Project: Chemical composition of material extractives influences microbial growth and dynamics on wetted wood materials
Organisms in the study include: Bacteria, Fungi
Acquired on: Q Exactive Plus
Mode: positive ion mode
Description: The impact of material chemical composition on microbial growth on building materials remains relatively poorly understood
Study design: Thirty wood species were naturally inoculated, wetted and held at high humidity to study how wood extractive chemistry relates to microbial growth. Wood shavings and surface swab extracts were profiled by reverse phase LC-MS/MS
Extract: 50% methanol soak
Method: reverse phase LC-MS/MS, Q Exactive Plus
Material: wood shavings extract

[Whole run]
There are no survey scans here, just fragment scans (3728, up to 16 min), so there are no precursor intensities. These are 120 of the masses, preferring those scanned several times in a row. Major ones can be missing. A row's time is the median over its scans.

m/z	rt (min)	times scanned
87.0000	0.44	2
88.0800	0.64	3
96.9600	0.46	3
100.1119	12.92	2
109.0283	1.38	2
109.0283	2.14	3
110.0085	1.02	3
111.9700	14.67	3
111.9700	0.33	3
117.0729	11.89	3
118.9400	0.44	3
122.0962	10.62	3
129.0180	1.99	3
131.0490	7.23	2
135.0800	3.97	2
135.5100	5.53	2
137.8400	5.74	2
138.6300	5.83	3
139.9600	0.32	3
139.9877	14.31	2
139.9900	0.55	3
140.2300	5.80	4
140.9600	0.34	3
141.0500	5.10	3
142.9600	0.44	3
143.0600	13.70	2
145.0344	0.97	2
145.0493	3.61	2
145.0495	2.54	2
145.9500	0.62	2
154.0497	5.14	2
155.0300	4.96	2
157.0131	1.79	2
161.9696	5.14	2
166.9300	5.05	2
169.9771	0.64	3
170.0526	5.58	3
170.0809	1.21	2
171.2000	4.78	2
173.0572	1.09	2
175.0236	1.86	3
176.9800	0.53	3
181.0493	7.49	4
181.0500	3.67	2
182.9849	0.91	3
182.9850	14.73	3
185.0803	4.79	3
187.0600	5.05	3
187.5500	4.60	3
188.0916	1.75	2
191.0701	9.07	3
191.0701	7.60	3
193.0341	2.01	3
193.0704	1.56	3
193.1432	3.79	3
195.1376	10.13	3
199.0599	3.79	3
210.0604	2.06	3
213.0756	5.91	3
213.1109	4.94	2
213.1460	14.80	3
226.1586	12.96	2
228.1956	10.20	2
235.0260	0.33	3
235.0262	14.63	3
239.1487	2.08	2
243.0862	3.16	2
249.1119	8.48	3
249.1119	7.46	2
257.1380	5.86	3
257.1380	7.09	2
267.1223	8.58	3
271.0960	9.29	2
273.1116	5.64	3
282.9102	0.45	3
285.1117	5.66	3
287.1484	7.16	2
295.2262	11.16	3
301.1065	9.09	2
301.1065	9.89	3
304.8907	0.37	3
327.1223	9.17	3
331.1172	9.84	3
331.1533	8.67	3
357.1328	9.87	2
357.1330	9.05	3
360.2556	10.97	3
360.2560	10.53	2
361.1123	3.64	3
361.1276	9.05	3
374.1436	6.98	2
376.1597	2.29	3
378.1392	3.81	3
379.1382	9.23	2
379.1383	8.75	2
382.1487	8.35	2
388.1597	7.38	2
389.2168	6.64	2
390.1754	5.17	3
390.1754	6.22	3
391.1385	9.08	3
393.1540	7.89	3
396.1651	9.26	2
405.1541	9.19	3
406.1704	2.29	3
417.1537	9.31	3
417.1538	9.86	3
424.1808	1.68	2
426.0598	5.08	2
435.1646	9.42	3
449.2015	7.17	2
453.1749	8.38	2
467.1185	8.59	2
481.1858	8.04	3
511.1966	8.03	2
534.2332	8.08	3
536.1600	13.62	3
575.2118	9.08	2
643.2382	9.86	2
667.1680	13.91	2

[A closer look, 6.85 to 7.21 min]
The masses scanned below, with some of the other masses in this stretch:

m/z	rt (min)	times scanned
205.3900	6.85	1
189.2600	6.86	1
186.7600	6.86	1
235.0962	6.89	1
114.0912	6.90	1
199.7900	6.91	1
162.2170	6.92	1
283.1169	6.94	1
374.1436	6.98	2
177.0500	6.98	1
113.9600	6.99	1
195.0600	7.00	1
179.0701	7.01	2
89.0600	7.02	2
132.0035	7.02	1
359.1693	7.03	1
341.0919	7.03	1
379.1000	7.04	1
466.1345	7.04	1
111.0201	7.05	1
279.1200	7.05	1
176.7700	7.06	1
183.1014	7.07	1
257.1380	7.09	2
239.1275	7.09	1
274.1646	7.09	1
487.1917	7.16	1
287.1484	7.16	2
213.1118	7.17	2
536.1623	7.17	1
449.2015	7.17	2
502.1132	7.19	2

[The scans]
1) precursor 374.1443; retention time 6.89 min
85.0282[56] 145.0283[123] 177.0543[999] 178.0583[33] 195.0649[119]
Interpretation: [M+NH4]+ of C16H20O9; a weak lead is COc1cc(C=CC(=O)O)ccc1OC1OC(CO)C(O)C(O)C1O or something close to it. Class: Organooxygen compounds.
Assigned peaks:
  195.0649 C10H11O4+
  177.0543 C10H9O3+
  145.0283 C9H5O2+
  85.0282 C4H5O2+

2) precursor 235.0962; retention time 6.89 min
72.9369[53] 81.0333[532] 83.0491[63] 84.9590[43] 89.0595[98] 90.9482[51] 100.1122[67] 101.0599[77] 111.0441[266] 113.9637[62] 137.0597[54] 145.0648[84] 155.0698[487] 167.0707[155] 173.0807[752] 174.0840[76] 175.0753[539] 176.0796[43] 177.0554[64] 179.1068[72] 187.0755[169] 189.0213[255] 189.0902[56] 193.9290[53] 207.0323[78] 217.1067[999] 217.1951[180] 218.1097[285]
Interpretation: Ion C13H15O4+, likely [M+H]+ of C13H14O4; structure open.

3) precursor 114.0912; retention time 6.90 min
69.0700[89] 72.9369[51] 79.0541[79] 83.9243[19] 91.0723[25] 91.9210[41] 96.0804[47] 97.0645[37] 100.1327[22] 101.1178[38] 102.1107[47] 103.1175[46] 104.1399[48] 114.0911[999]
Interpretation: Ion C6H12NO+, likely [M+H]+ of C6H11NO; structure open.

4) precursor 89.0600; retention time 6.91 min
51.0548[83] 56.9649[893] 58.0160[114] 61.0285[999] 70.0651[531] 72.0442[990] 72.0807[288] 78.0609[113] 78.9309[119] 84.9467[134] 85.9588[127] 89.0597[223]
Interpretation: Losses from the precursor: C2H4 to 61.0285. Fragments with one fitting formula: 61.0285 C2H5O2+.

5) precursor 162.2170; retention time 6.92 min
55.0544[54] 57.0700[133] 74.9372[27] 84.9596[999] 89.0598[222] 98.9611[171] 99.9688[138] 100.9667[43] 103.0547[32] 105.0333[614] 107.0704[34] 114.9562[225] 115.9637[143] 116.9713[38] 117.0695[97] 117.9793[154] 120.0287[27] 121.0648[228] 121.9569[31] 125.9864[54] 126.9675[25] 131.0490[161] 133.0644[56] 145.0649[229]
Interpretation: No annotation.

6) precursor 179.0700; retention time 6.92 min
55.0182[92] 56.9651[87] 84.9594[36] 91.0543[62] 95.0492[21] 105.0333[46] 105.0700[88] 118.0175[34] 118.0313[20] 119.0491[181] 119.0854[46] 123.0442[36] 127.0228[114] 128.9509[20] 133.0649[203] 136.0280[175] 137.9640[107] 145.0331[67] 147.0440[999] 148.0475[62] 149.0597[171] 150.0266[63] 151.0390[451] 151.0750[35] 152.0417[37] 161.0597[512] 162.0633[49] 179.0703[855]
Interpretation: Ion C10H11O3+, likely [M+H]+ of C10H10O3; structure open.
Candidates for C10H10O3 [M+H]+, with the chance of each:
  Coniferyl aldehyde, COc1cc(C=CC=O)ccc1O 0.25
  3-(3-hydroxy-4-methoxyphenyl)prop-2-enal, COc1ccc(C=CC=O)cc1O 0.14
  something else 0.61
Assigned peaks:
  179.0703 C10H11O3+ (precursor)
  161.0597 C10H9O2+ (loss of H2O)
  151.0390 C8H7O3+ (loss of C2H4)
  149.0597 C9H9O2+ (loss of CH2O)
  147.0440 C9H7O2+ (loss of CH4O)
  133.0649 C9H9O+ (loss of CH2O2)
  119.0491 C8H7O+ (loss of C2H4O2)
  105.0700 C8H9+ (loss of C2H2O3)
  105.0333 C7H5O+ (loss of C3H6O2)
  91.0543 C7H7+ (loss of C3H4O3)
  55.0182 C3H3O+

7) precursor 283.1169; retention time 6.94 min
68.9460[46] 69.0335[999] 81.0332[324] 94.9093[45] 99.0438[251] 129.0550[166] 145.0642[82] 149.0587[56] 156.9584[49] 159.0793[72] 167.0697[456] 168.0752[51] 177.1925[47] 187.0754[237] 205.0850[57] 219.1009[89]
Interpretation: Ion C14H19O6+, likely [M+H]+ of C14H18O6; structure open.
Candidates for C14H18O6 [M+H]+, with the chance of each:
  COc1cc(C2OCC3C(O)OCC23)cc(OC)c1O 0.43
  something else 0.57
Assigned peaks:
  219.1009 C13H15O3+ (loss of CH2O2 + H2O)
  205.0850 C12H13O3+ (loss of C2H6O3)
  187.0754 C12H11O2+
  167.0697 C9H11O3+
  159.0793 C11H11O+
  149.0587 C9H9O2+
  145.0642 C10H9O+
  129.0550 C6H9O3+
  99.0438 C5H7O2+
  81.0332 C5H5O+
  69.0335 C4H5O+

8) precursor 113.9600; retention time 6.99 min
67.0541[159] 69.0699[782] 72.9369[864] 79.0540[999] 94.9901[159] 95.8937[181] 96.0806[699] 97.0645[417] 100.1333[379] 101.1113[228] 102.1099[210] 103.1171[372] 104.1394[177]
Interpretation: No annotation.

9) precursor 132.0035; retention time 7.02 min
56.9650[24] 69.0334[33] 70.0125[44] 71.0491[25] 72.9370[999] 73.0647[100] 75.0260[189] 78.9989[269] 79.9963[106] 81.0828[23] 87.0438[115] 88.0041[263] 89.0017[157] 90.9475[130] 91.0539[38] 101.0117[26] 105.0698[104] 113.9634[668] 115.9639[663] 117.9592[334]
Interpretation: Unassigned.

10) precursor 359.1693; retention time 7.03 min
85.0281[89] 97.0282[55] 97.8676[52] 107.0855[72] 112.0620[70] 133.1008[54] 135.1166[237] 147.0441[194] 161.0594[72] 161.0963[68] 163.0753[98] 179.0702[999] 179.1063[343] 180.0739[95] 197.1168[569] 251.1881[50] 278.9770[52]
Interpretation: Tentative composition C17H27O8+. This scan alone may not settle the call.
Candidates for C17H26O8 [M+H]+, with the chance of each:
  CC1(C)CC(OC2OC(CO)C(O)C(O)C2O)CC2(C)OC(=O)C=C12 0.38
  something else 0.62
Assigned peaks:
  197.1168 C11H17O3+
  179.1063 C11H15O2+
  179.0702 C10H11O3+
  163.0753 C10H11O2+
  161.0963 C11H13O+
  161.0594 C10H9O2+
  147.0441 C9H7O2+
  135.1166 C10H15+
  133.1008 C10H13+
  107.0855 C8H11+
  97.0282 C5H5O2+
  85.0281 C4H5O2+

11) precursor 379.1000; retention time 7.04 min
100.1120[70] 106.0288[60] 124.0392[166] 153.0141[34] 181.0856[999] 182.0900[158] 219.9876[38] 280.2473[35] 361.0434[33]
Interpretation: Elutes with scan 1, and together they fit one molecule, C16H20O9, as [M+NH4]+ there and [M+Na]+ here. [M+Na]+ of C16H20O9; a weak lead is COc1cc(C=CC(=O)O)ccc1OC1OC(CO)C(O)C(O)C1O or something close to it. Class: Organooxygen compounds. This ion alone may not settle the call.
Assigned peaks:
  181.0856 C10H13O3+

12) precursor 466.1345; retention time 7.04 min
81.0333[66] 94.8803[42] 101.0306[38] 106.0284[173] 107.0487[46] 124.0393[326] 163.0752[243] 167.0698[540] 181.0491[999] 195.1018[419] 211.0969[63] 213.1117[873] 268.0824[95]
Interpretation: Tentative composition C21H24NO11+.
Assigned peaks:
  268.0824 C12H14NO6+
  213.1117 C11H17O4+
  211.0969 C11H15O4+
  195.1018 C11H15O3+
  181.0491 C9H9O4+
  167.0698 C9H11O3+
  163.0752 C10H11O2+
  124.0393 C6H6NO2+
  107.0487 C7H7O+
  106.0284 C6H4NO+
  81.0333 C5H5O+

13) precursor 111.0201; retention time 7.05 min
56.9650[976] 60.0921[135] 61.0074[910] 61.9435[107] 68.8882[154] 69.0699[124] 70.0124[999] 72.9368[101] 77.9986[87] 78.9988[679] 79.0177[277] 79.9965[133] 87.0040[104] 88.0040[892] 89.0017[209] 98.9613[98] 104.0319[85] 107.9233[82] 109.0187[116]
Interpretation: Not annotated.

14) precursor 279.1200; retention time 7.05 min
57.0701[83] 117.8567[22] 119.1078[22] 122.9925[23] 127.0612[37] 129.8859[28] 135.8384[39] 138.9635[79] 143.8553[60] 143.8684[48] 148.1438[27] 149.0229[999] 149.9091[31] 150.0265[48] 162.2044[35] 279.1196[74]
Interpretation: Ion C13H20NaO5+, likely [M+Na]+ of C13H20O5; structure open. This ion alone may not settle the call.
Assigned peaks:
  279.1196 C13H20NaO5+ (precursor)
  149.0229 C8H5O3+
  138.9635 C3NaO5+
  57.0701 C4H9+

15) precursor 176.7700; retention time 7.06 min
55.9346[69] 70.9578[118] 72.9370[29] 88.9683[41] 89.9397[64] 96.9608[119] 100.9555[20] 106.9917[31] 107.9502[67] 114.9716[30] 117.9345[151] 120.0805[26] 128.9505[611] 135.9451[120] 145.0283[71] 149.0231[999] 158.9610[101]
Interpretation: Reads as inorganic or metal-containing ion.

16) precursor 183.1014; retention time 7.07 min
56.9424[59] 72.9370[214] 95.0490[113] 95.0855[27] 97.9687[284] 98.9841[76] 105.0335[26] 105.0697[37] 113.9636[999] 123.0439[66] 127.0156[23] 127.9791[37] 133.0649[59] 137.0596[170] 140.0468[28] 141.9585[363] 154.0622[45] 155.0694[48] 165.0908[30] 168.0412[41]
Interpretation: Tentative composition C10H15O3+. Some main peaks are unassigned, so the spectrum may be mixed.

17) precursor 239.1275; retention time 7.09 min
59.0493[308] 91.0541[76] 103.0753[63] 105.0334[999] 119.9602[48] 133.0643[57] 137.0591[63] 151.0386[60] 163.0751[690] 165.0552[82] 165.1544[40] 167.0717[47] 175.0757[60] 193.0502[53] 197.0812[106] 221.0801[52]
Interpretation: Ion C13H19O4+, likely [M+H]+ of C13H18O4; structure open.
Candidates for C13H18O4 [M+H]+, with the chance of each:
  2-[2-(2-methoxyethoxy)ethoxy]-1-phenylethanone, COCCOCCOCC(=O)c1ccccc1 0.14
  1-(2-hydroxypropoxy)propan-2-yl benzoate, CC(O)COCC(C)OC(=O)c1ccccc1 0.09
  something else 0.77
Assigned peaks:
  197.0812 C10H13O4+ (loss of C3H6)
  175.0757 C11H11O2+
  165.0552 C9H9O3+ (loss of C4H10O)
  163.0751 C10H11O2+ (loss of C3H8O2)
  151.0386 C8H7O3+ (loss of C5H12O)
  137.0591 C8H9O2+
  133.0643 C9H9O+
  105.0334 C7H5O+
  103.0753 C5H11O2+
  91.0541 C7H7+
  59.0493 C3H7O+

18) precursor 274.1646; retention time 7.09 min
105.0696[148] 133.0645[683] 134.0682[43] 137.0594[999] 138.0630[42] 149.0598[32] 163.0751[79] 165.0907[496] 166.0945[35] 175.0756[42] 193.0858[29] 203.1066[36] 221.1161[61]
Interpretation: Appears at about the same time as scan 14, and together they fit one molecule, C13H20O5, as [M+Na]+ there and [M+NH4]+ here. So this ion is probably C13H24NO5+.
Assigned peaks:
  221.1161 C13H17O3+ (loss of 2 H2O + NH3)
  175.0756 C11H11O2+
  165.0907 C10H13O2+
  163.0751 C10H11O2+
  137.0594 C8H9O2+
  133.0645 C9H9O+
  105.0696 C8H9+

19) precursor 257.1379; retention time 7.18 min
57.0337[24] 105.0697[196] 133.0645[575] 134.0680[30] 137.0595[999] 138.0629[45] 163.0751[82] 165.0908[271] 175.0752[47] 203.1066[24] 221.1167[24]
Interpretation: Appears at about the same time as scan 14, and the two masses fit one molecule, C13H20O5, as [M+Na]+ there and [M+H]+ here. Tentatively 2-[4-(3-Hydroxypropyl)-2-methoxyphenoxy]-1,3-propanediol, COc1cc(CCCO)ccc1OC(CO)CO (C13H20O5, [M+H]+). Class: Phenol ethers.
Candidates for C13H20O5 [M+H]+, with the chance of each:
  2-[4-(3-Hydroxypropyl)-2-methoxyphenoxy]-1,3-propanediol, COc1cc(CCCO)ccc1OC(CO)CO 0.65
  something else 0.35
Assigned peaks:
  175.0752 C11H11O2+
  165.0908 C10H13O2+ (loss of C3H8O3)
  163.0751 C10H11O2+
  137.0595 C8H9O2+
  133.0645 C9H9O+
  105.0697 C8H9+

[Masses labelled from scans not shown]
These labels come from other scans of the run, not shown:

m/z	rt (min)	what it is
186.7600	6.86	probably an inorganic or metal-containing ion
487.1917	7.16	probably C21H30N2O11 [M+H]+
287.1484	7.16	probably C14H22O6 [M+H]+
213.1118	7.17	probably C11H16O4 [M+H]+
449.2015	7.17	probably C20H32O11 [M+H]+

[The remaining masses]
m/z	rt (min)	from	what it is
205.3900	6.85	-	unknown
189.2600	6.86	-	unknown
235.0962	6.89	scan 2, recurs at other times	probably C13H14O4 [M+H]+ (perhaps background, or a peak's tail)
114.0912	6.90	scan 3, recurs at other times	probably C6H11NO [M+H]+ (perhaps background, or a peak's tail)
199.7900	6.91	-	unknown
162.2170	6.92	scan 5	unknown
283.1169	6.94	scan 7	probably C14H18O6 [M+H]+
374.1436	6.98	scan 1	tentatively COc1cc(C=CC(=O)O)ccc1OC1OC(CO)C(O)C(O)C1O or an isomer, C16H20O9 [M+NH4]+
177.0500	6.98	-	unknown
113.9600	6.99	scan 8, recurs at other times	unknown (perhaps background, or a peak's tail)
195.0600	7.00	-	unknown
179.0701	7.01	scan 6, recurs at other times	probably C10H10O3 [M+H]+ (perhaps background, or a peak's tail)
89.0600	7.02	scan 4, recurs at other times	unknown (perhaps background, or a peak's tail)
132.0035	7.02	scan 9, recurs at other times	unknown (perhaps background, or a peak's tail)
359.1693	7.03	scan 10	tentatively C17H27O8+
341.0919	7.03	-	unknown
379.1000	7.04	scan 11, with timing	probably [M+Na]+ of the molecule that gives 374.1436 (tentatively COc1cc(C=CC(=O)O)ccc1OC1OC(CO)C(O)C(O)C1O or an isomer)
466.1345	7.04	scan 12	tentatively C21H24NO11+
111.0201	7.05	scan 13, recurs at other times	unknown (perhaps background, or a peak's tail)
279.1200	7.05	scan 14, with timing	probably [M+Na]+ of the molecule that gives 257.1380 (C13H20O5)
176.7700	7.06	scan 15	probably an inorganic or metal-containing ion
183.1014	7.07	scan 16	tentatively C10H15O3+ (the spectrum may be mixed)
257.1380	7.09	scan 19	tentatively 2-[4-(3-Hydroxypropyl)-2-methoxyphenoxy]-1,3-propanediol, C13H20O5 [M+H]+
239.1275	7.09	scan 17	probably C13H18O4 [M+H]+
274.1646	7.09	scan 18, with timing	probably [M+NH4]+ of the molecule that gives 257.1380 (C13H20O5)
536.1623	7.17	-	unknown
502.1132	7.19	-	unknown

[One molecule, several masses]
- At 6.98 min, 2 masses probably come from one molecule, tentatively COc1cc(C=CC(=O)O)ccc1OC1OC(CO)C(O)C(O)C1O or an isomer (C16H20O9): 374.1436 [M+NH4]+ and 379.1000 [M+Na]+.
- At 7.09 min, 3 masses probably come from one molecule, tentatively 2-[4-(3-Hydroxypropyl)-2-methoxyphenoxy]-1,3-propanediol (C13H20O5): 257.1380 [M+H]+, 279.1200 [M+Na]+ and 274.1646 [M+NH4]+.